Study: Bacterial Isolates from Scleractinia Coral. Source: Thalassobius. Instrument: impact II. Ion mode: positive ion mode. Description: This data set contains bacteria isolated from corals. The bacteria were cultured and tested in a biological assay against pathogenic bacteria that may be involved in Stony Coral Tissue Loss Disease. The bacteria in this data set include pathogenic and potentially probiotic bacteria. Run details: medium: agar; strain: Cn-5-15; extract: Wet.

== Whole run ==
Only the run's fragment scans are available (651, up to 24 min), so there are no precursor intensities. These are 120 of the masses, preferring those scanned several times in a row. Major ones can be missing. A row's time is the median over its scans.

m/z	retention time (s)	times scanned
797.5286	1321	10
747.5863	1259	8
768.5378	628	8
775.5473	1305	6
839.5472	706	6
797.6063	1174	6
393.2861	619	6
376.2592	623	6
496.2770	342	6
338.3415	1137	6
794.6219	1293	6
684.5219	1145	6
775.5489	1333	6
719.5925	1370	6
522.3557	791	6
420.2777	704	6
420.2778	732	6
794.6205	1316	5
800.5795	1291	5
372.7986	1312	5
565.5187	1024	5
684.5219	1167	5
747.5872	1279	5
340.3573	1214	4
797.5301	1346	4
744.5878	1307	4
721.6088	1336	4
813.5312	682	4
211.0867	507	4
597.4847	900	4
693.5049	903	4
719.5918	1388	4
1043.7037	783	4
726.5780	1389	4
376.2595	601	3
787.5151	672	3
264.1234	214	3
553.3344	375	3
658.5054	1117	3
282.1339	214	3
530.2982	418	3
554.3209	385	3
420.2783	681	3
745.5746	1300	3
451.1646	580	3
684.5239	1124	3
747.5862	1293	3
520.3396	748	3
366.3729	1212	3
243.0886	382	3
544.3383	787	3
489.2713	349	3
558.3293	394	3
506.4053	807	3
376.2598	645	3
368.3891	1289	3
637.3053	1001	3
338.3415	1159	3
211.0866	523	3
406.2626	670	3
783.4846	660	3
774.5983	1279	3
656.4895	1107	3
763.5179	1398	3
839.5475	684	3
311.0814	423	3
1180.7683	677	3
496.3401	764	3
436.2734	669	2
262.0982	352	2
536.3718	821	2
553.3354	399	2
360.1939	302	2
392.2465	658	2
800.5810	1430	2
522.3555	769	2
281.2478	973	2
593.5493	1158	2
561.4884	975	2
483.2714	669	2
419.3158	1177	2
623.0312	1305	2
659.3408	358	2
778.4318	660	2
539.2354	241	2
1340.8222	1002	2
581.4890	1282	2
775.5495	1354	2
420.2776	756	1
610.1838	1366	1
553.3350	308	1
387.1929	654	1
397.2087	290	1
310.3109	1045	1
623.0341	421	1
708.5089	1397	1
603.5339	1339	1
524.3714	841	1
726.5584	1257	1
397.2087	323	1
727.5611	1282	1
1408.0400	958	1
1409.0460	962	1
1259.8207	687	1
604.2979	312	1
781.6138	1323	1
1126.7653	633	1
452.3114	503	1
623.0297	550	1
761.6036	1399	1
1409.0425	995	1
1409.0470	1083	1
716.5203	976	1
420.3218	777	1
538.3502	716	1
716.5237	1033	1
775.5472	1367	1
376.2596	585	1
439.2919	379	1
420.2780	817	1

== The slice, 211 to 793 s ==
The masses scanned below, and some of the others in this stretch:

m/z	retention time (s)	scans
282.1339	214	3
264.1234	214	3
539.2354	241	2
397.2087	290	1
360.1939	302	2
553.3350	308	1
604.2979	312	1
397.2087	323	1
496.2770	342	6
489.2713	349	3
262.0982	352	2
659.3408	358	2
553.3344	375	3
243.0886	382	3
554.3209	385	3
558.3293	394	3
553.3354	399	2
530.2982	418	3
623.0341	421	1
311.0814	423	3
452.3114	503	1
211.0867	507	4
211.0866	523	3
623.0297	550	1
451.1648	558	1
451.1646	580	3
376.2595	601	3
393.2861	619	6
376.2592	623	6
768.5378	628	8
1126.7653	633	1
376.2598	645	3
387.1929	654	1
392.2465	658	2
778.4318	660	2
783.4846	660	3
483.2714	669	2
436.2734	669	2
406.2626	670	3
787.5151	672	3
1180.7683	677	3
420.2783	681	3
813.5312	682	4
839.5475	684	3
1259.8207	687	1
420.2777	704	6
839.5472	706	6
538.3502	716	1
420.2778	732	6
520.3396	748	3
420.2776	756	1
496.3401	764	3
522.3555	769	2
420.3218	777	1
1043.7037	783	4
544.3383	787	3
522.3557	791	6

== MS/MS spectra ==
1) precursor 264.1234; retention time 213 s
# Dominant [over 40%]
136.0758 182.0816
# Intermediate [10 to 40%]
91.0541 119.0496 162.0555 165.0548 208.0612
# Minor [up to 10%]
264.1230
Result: Ion formula C14H18NO4+; adduct and structure open. (p = 1.00).
Peak formulas, by exact mass: m/z 91.0541 C7H7+ (loss of C7H11NO4); m/z 119.0496 C8H7O+ (loss of C6H11NO3); m/z 136.0758 C8H10NO+ (loss of C6H8O3); m/z 162.0555 C9H8NO2+ (loss of C5H10O2); m/z 165.0548 C9H9O3+ (loss of C5H9NO); m/z 182.0816 C9H12NO3+ (loss of C5H6O); m/z 208.0612 C10H10NO4+ (loss of C4H8); m/z 264.1230 C14H18NO4+ (precursor)

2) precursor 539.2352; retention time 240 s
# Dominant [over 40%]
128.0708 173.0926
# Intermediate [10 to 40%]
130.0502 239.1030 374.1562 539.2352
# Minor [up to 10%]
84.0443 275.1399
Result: Small ions: 130.0502 C5H8NO3+, 84.0443 C4H6NO+.

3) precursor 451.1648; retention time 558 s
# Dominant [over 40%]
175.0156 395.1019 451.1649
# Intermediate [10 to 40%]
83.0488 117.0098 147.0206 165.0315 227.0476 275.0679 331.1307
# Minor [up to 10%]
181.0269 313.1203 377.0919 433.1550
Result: Best ion formula, uncertain: C19H33O8P2+. (p = 0.61).
Peak formulas, by exact mass: m/z 83.0488 C5H7O+; m/z 147.0206 C5H8O3P+; m/z 165.0315 C5H10O4P+; m/z 175.0156 C6H8O4P+; m/z 181.0269 C5H10O5P+; m/z 227.0476 C10H12O4P+; m/z 313.1203 C15H22O5P+ (loss of C4H11O3P); m/z 377.0919 C15H23O7P2+ (loss of C4H10O); m/z 395.1019 C15H25O8P2+ (loss of C4H8); m/z 433.1550 C19H31O7P2+ (loss of H2O); m/z 451.1649 C19H33O8P2+ (precursor)

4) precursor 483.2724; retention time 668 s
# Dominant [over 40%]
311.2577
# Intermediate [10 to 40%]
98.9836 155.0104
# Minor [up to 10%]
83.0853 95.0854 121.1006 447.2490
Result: Likely formula C22H43O9P ([M+H]+, ion C22H44O9P+). (p = 0.97).
Peak formulas, by exact mass: m/z 83.0853 C6H11+; m/z 95.0854 C7H11+; m/z 98.9836 H4O4P+; m/z 121.1006 C9H13+; m/z 155.0104 C3H8O5P+; m/z 311.2577 C19H35O3+ (loss of C3H9O6P); m/z 447.2490 C22H40O7P+ (loss of 2 H2O)

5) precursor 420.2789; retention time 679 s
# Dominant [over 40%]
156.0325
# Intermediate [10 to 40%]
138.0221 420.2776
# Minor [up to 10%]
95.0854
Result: Likely formula C21H41NO5S ([M+H]+, ion C21H42NO5S+). (p = 0.98). Likely class: Fatty Acyls.
Peak formulas, by exact mass: m/z 138.0221 C3H8NO3S+; m/z 156.0325 C3H10NO4S+; m/z 420.2776 C21H42NO5S+ (precursor)
Chance of each structure for C21H41NO5S [M+H]+: 14% CCCCCCCCC=CCCCCCCCC(=O)NCC(O)CS(=O)(=O)O (in silico); 86% not listed

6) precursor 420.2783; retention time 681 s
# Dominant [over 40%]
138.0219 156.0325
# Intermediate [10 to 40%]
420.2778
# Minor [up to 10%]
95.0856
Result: Likely formula C21H41NO5S ([M+H]+, ion C21H42NO5S+). (p = 0.98).
Peak formulas, by exact mass: m/z 138.0219 C3H8NO3S+; m/z 156.0325 C3H10NO4S+; m/z 420.2778 C21H42NO5S+ (precursor)
Chance of each structure for C21H41NO5S [M+H]+: 14% CCCCCCCCC=CCCCCCCCC(=O)NCC(O)CS(=O)(=O)O (in silico); 86% not listed

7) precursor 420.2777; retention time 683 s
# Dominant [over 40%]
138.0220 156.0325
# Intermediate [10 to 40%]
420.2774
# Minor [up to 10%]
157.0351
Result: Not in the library, but it fragments like FA 18:1 amide of taurine offset by +30.0106 = +CH2O. Ion C21H42NO5S+, neutral C21H41NO5S. The link is tentative.
Peak formulas, by exact mass: m/z 138.0220 C3H8NO3S+; m/z 156.0325 C3H10NO4S+; m/z 420.2774 C21H42NO5S+ (precursor)

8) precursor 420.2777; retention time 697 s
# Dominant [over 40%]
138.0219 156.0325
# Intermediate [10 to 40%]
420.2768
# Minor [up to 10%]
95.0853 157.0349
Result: Level 3: related to FA 18:1 amide of taurine, with +CH2O (+30.0106 Da). Ion C21H42NO5S+, neutral C21H41NO5S. The formula is firmer than the structure.
Peak formulas, by exact mass: m/z 95.0853 C7H11+; m/z 138.0219 C3H8NO3S+; m/z 156.0325 C3H10NO4S+; m/z 420.2768 C21H42NO5S+ (precursor)

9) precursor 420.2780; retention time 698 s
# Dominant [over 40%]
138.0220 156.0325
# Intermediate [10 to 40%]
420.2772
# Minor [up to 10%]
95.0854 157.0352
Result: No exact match. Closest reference: FA 18:1 amide of taurine ([M+H]+ 390.2673), shifted by +30.0106 (+CH2O). Ion C21H42NO5S+, neutral C21H41NO5S. The scaffold is a hypothesis.
Peak formulas, by exact mass: m/z 95.0854 C7H11+; m/z 138.0220 C3H8NO3S+; m/z 156.0325 C3H10NO4S+; m/z 420.2772 C21H42NO5S+ (precursor)

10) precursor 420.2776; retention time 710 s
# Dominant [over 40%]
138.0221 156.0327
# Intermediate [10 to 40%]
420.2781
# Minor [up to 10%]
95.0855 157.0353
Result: Likely formula C21H41NO5S ([M+H]+, ion C21H42NO5S+). (p = 0.98).
Peak formulas, by exact mass: m/z 138.0221 C3H8NO3S+; m/z 156.0327 C3H10NO4S+; m/z 420.2781 C21H42NO5S+ (precursor)
Chance of each structure for C21H41NO5S [M+H]+: 14% CCCCCCCCC=CCCCCCCCC(=O)NCC(O)CS(=O)(=O)O (in silico); 86% not listed

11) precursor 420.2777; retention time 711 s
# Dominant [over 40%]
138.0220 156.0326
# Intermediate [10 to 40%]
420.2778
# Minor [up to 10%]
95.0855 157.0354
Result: Likely formula C21H41NO5S ([M+H]+, ion C21H42NO5S+). (p = 0.98).
Peak formulas, by exact mass: m/z 138.0220 C3H8NO3S+; m/z 156.0326 C3H10NO4S+; m/z 420.2778 C21H42NO5S+ (precursor)
Chance of each structure for C21H41NO5S [M+H]+: 14% CCCCCCCCC=CCCCCCCCC(=O)NCC(O)CS(=O)(=O)O (in silico); 86% not listed

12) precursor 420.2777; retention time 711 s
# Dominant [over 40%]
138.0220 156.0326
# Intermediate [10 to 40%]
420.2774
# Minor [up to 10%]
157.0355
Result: Likely formula C21H41NO5S ([M+H]+, ion C21H42NO5S+). (p = 0.98).
Peak formulas, by exact mass: m/z 138.0220 C3H8NO3S+; m/z 156.0326 C3H10NO4S+; m/z 420.2774 C21H42NO5S+ (precursor)
Chance of each structure for C21H41NO5S [M+H]+: 14% CCCCCCCCC=CCCCCCCCC(=O)NCC(O)CS(=O)(=O)O (in silico); 86% not listed

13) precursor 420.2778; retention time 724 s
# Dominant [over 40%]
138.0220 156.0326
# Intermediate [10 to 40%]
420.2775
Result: Likely formula C21H41NO5S ([M+H]+, ion C21H42NO5S+). (p = 0.98).
Peak formulas, by exact mass: m/z 138.0220 C3H8NO3S+; m/z 156.0326 C3H10NO4S+; m/z 420.2775 C21H42NO5S+ (precursor)
Chance of each structure for C21H41NO5S [M+H]+: 14% CCCCCCCCC=CCCCCCCCC(=O)NCC(O)CS(=O)(=O)O (in silico); 86% not listed

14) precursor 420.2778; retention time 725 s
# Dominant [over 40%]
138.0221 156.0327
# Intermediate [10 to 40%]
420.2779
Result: Likely formula C21H41NO5S ([M+H]+, ion C21H42NO5S+). (p = 0.98).
Peak formulas, by exact mass: m/z 138.0221 C3H8NO3S+; m/z 156.0327 C3H10NO4S+; m/z 420.2779 C21H42NO5S+ (precursor)
Chance of each structure for C21H41NO5S [M+H]+: 14% CCCCCCCCC=CCCCCCCCC(=O)NCC(O)CS(=O)(=O)O (in silico); 86% not listed

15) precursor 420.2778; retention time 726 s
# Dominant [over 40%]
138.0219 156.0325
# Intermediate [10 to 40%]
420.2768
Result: Likely formula C21H41NO5S ([M+H]+, ion C21H42NO5S+). (p = 0.98). Likely class: Fatty Acyls.
Peak formulas, by exact mass: m/z 138.0219 C3H8NO3S+; m/z 156.0325 C3H10NO4S+; m/z 420.2768 C21H42NO5S+ (precursor)
Chance of each structure for C21H41NO5S [M+H]+: 14% CCCCCCCCC=CCCCCCCCC(=O)NCC(O)CS(=O)(=O)O (in silico); 86% not listed

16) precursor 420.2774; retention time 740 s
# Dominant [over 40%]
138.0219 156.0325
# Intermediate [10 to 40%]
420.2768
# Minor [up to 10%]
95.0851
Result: Likely formula C21H41NO5S ([M+H]+, ion C21H42NO5S+). (p = 0.98).
Peak formulas, by exact mass: m/z 138.0219 C3H8NO3S+; m/z 156.0325 C3H10NO4S+; m/z 420.2768 C21H42NO5S+ (precursor)
Chance of each structure for C21H41NO5S [M+H]+: 14% CCCCCCCCC=CCCCCCCCC(=O)NCC(O)CS(=O)(=O)O (in silico); 86% not listed

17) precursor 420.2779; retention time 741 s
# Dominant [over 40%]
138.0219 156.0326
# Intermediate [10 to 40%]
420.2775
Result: Likely formula C21H41NO5S ([M+H]+, ion C21H42NO5S+). (p = 0.98).
Peak formulas, by exact mass: m/z 138.0219 C3H8NO3S+; m/z 156.0326 C3H10NO4S+; m/z 420.2775 C21H42NO5S+ (precursor)
Chance of each structure for C21H41NO5S [M+H]+: 14% CCCCCCCCC=CCCCCCCCC(=O)NCC(O)CS(=O)(=O)O (in silico); 86% not listed

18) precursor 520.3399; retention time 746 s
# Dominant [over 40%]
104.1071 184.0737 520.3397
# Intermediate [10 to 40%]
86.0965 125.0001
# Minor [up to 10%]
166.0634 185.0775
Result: LPC 18:2, C26H50NO7P, [M+H]+; lysophosphatidylcholine by its class-specific fragments.
Peak formulas, by exact mass: m/z 86.0965 C5H12N+; m/z 104.1071 C5H14NO+; m/z 125.0001 C2H6O4P+; m/z 184.0737 C5H15NO4P+; m/z 520.3397 C26H51NO7P+ (precursor)

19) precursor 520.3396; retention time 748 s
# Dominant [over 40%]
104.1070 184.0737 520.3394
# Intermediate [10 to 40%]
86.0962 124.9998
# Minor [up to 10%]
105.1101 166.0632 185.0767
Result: [M+H]+ of LPC 18:2, C26H50NO7P (rule-based lipid annotation).
Peak formulas, by exact mass: m/z 86.0962 C5H12N+; m/z 104.1070 C5H14NO+; m/z 124.9998 C2H6O4P+; m/z 184.0737 C5H15NO4P+; m/z 520.3394 C26H51NO7P+ (precursor)

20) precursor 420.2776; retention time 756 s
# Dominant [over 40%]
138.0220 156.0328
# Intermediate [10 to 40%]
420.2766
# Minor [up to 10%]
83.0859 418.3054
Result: Likely formula C21H41NO5S ([M+H]+, ion C21H42NO5S+). (p = 0.98).
Peak formulas, by exact mass: m/z 138.0220 C3H8NO3S+; m/z 156.0328 C3H10NO4S+; m/z 420.2766 C21H42NO5S+ (precursor)
Chance of each structure for C21H41NO5S [M+H]+: 14% CCCCCCCCC=CCCCCCCCC(=O)NCC(O)CS(=O)(=O)O (in silico); 86% not listed

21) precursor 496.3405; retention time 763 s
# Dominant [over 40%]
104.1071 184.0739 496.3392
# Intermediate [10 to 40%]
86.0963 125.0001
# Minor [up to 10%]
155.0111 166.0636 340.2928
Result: Lipid: LPC 16:0 (C24H50NO7P, [M+H]+).
Peak formulas, by exact mass: m/z 86.0963 C5H12N+; m/z 104.1071 C5H14NO+; m/z 125.0001 C2H6O4P+; m/z 184.0739 C5H15NO4P+; m/z 496.3392 C24H51NO7P+ (precursor)

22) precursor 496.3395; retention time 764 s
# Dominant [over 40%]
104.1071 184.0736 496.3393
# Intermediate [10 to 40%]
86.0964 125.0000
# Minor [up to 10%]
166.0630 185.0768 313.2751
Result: [M+H]+ of LPC 16:0, C24H50NO7P (rule-based lipid annotation). The spectrum gives chain length, not branching or attachment site.
Peak formulas, by exact mass: m/z 86.0964 C5H12N+; m/z 104.1071 C5H14NO+; m/z 125.0000 C2H6O4P+; m/z 184.0736 C5H15NO4P+; m/z 496.3393 C24H51NO7P+ (precursor)

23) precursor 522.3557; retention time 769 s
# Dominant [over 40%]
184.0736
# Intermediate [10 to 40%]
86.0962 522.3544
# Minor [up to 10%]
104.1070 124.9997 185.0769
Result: lysophosphatidylcholine; LPC 18:1; C26H52NO7P; [M+H]+.
Peak formulas, by exact mass: m/z 86.0962 C5H12N+; m/z 124.9997 C2H6O4P+; m/z 184.0736 C5H15NO4P+; m/z 522.3544 C26H53NO7P+ (precursor)

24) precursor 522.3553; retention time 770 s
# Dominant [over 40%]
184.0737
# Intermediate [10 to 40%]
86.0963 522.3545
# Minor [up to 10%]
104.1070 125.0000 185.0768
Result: lysophosphatidylcholine; LPC 18:1; C26H52NO7P; [M+H]+.
Peak formulas, by exact mass: m/z 86.0963 C5H12N+; m/z 125.0000 C2H6O4P+; m/z 184.0737 C5H15NO4P+; m/z 522.3545 C26H53NO7P+ (precursor)

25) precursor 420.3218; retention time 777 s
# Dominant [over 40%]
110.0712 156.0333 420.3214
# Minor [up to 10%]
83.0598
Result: Tentatively the lipid FA 18:1 amide of histidine (C24H41N3O3, [M+H]+). (p = 0.51).
Peak formulas, by exact mass: m/z 110.0712 C5H8N3+; m/z 420.3214 C24H42N3O3+ (precursor)

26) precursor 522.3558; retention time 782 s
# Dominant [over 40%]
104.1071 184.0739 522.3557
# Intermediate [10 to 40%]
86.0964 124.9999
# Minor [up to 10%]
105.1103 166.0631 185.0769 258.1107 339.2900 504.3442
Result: Level 3: LPC 18:1 | C26H52NO7P | [M+H]+.
Peak formulas, by exact mass: m/z 86.0964 C5H12N+; m/z 104.1071 C5H14NO+; m/z 124.9999 C2H6O4P+; m/z 166.0631 C5H13NO3P+; m/z 184.0739 C5H15NO4P+; m/z 504.3442 C26H51NO6P+ (loss of H2O); m/z 522.3557 C26H53NO7P+ (precursor)

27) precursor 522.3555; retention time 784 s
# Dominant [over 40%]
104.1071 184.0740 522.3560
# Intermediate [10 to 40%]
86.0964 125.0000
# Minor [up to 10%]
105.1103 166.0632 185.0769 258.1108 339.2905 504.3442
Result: lysophosphatidylcholine; LPC 18:1; C26H52NO7P; [M+H]+.
Peak formulas, by exact mass: m/z 86.0964 C5H12N+; m/z 104.1071 C5H14NO+; m/z 125.0000 C2H6O4P+; m/z 166.0632 C5H13NO3P+; m/z 184.0740 C5H15NO4P+; m/z 504.3442 C26H51NO6P+ (loss of H2O); m/z 522.3560 C26H53NO7P+ (precursor)

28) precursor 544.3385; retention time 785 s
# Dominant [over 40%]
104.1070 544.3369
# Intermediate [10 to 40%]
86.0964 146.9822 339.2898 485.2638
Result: Appears at about the same time as scan 26, and the two masses fit one molecule, C26H52NO7P, as [M+H]+ there and [M+Na]+ here. [M+Na]+ of LPC 18:1, C26H52NO7P; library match, given at the level the spectrum supports.
Peak formulas, by exact mass: m/z 86.0964 C5H12N+; m/z 104.1070 C5H14NO+; m/z 146.9822 C2H5NaO4P+; m/z 485.2638 C23H43NaO7P+ (loss of C3H9N); m/z 544.3369 C26H52NNaO7P+ (precursor)

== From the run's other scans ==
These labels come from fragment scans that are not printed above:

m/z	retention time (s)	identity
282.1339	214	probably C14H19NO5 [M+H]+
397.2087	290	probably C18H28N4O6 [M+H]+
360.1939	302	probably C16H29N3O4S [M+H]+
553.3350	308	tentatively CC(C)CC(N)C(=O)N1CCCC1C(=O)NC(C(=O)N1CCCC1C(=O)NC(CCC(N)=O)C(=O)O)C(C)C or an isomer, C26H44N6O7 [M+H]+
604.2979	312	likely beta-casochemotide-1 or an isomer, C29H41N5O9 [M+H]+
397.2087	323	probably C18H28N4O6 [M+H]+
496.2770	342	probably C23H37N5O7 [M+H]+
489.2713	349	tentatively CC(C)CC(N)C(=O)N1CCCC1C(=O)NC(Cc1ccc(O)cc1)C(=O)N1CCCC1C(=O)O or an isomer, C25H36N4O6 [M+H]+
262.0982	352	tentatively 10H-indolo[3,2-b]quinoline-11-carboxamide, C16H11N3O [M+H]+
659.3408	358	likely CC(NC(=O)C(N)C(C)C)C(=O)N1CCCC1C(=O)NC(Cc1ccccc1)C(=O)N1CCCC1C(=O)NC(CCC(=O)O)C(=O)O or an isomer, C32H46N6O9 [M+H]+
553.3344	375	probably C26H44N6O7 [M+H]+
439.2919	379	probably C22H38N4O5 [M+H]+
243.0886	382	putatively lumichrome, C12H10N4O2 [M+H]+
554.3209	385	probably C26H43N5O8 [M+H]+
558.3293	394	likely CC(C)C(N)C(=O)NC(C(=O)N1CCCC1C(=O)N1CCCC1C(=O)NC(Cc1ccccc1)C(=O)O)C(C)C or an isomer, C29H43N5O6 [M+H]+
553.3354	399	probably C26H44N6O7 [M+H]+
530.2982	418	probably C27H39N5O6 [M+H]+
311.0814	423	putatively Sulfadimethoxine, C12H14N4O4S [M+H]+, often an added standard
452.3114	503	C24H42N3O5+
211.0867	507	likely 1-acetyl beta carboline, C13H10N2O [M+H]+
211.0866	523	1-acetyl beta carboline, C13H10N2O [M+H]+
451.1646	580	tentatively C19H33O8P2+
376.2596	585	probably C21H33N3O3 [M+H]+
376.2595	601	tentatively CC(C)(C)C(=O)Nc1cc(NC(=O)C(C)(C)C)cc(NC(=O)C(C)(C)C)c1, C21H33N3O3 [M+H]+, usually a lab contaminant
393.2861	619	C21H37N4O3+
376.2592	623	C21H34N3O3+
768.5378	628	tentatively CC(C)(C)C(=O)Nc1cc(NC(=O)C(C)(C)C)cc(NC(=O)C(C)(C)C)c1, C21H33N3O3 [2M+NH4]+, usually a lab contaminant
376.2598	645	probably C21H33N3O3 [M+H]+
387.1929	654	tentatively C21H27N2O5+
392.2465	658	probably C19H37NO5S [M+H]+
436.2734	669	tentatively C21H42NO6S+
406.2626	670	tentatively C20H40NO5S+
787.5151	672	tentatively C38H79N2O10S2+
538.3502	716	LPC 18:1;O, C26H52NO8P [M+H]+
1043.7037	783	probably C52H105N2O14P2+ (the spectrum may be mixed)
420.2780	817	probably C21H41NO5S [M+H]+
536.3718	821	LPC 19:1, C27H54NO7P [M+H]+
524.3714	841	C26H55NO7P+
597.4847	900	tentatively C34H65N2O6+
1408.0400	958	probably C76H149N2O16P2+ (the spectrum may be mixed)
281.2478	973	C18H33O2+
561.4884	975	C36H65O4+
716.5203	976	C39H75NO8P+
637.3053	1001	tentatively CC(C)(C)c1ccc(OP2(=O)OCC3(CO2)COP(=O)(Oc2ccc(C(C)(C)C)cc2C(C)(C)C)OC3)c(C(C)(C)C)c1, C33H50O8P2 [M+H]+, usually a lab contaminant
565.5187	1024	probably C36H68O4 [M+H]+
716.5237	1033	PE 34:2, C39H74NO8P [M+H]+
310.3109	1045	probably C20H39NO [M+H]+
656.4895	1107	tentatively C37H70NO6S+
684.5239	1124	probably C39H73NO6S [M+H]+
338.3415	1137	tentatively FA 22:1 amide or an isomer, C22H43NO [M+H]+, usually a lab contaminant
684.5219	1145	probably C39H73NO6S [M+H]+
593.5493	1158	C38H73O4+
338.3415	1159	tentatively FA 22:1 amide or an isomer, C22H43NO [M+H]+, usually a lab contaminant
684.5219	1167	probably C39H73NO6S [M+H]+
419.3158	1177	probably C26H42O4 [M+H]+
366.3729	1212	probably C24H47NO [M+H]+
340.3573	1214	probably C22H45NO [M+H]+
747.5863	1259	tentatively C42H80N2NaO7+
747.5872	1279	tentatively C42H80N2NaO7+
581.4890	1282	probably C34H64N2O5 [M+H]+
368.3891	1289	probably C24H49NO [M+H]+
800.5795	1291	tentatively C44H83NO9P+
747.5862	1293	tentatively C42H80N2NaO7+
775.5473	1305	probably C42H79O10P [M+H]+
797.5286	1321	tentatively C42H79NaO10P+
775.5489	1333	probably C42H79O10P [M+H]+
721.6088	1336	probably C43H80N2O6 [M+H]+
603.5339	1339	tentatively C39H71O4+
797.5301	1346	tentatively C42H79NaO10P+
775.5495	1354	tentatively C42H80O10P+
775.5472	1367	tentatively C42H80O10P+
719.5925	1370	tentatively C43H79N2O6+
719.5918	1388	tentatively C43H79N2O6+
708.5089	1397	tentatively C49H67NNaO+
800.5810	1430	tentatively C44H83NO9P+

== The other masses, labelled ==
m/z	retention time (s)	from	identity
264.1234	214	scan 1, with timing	probably [M+H-H2O]+ of the molecule that gives 282.1339 (C14H19NO5)
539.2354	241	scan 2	unassigned
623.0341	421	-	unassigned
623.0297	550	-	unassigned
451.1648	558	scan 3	tentatively C19H33O8P2+
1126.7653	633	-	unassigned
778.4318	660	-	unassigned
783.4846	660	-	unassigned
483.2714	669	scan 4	probably C22H43O9P [M+H]+
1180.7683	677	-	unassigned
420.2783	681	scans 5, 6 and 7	probably C21H41NO5S [M+H]+
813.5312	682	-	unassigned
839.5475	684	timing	probably [2M+H]+ of the molecule that gives 420.2783 (C21H41NO5S)
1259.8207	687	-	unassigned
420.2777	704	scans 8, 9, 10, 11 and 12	probably C21H41NO5S [M+H]+
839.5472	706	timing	probably [2M+H]+ of the molecule that gives 420.2777 (C21H41NO5S)
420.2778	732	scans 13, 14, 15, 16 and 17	probably C21H41NO5S [M+H]+
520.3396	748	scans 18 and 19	LPC 18:2, C26H50NO7P [M+H]+
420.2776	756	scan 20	probably C21H41NO5S [M+H]+
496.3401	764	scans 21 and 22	LPC 16:0, C24H50NO7P [M+H]+
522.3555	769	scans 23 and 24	LPC 18:1, C26H52NO7P [M+H]+
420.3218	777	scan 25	tentatively FA 18:1 amide of histidine, C24H41N3O3 [M+H]+
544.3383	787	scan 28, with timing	probably [M+Na]+ of the molecule that gives 522.3557 (LPC 18:1)
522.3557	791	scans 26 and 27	LPC 18:1, C26H52NO7P [M+H]+
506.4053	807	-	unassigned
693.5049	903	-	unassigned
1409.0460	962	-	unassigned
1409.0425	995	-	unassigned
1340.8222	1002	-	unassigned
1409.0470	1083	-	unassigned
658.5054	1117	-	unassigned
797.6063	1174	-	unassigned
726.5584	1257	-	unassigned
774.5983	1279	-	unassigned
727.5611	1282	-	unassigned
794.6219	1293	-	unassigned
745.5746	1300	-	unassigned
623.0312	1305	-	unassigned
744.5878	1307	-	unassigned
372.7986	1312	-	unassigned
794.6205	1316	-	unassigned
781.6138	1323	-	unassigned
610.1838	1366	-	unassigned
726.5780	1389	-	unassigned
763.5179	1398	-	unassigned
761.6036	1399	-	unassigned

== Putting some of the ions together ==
- At 214 s, 2 masses probably come from one molecule, C14H19NO5: 282.1339 [M+H]+ and 264.1234 [M+H-H2O]+.
- At 681 s, 2 masses probably come from one molecule, C21H41NO5S: 420.2783 [M+H]+ and 839.5475 [2M+H]+.
- At 704 s, 2 masses probably come from one molecule, C21H41NO5S: 420.2777 [M+H]+ and 839.5472 [2M+H]+.
- At 791 s, 2 masses probably come from one molecule, LPC 18:1 (C26H52NO7P): 522.3557 [M+H]+ and 544.3383 [M+Na]+.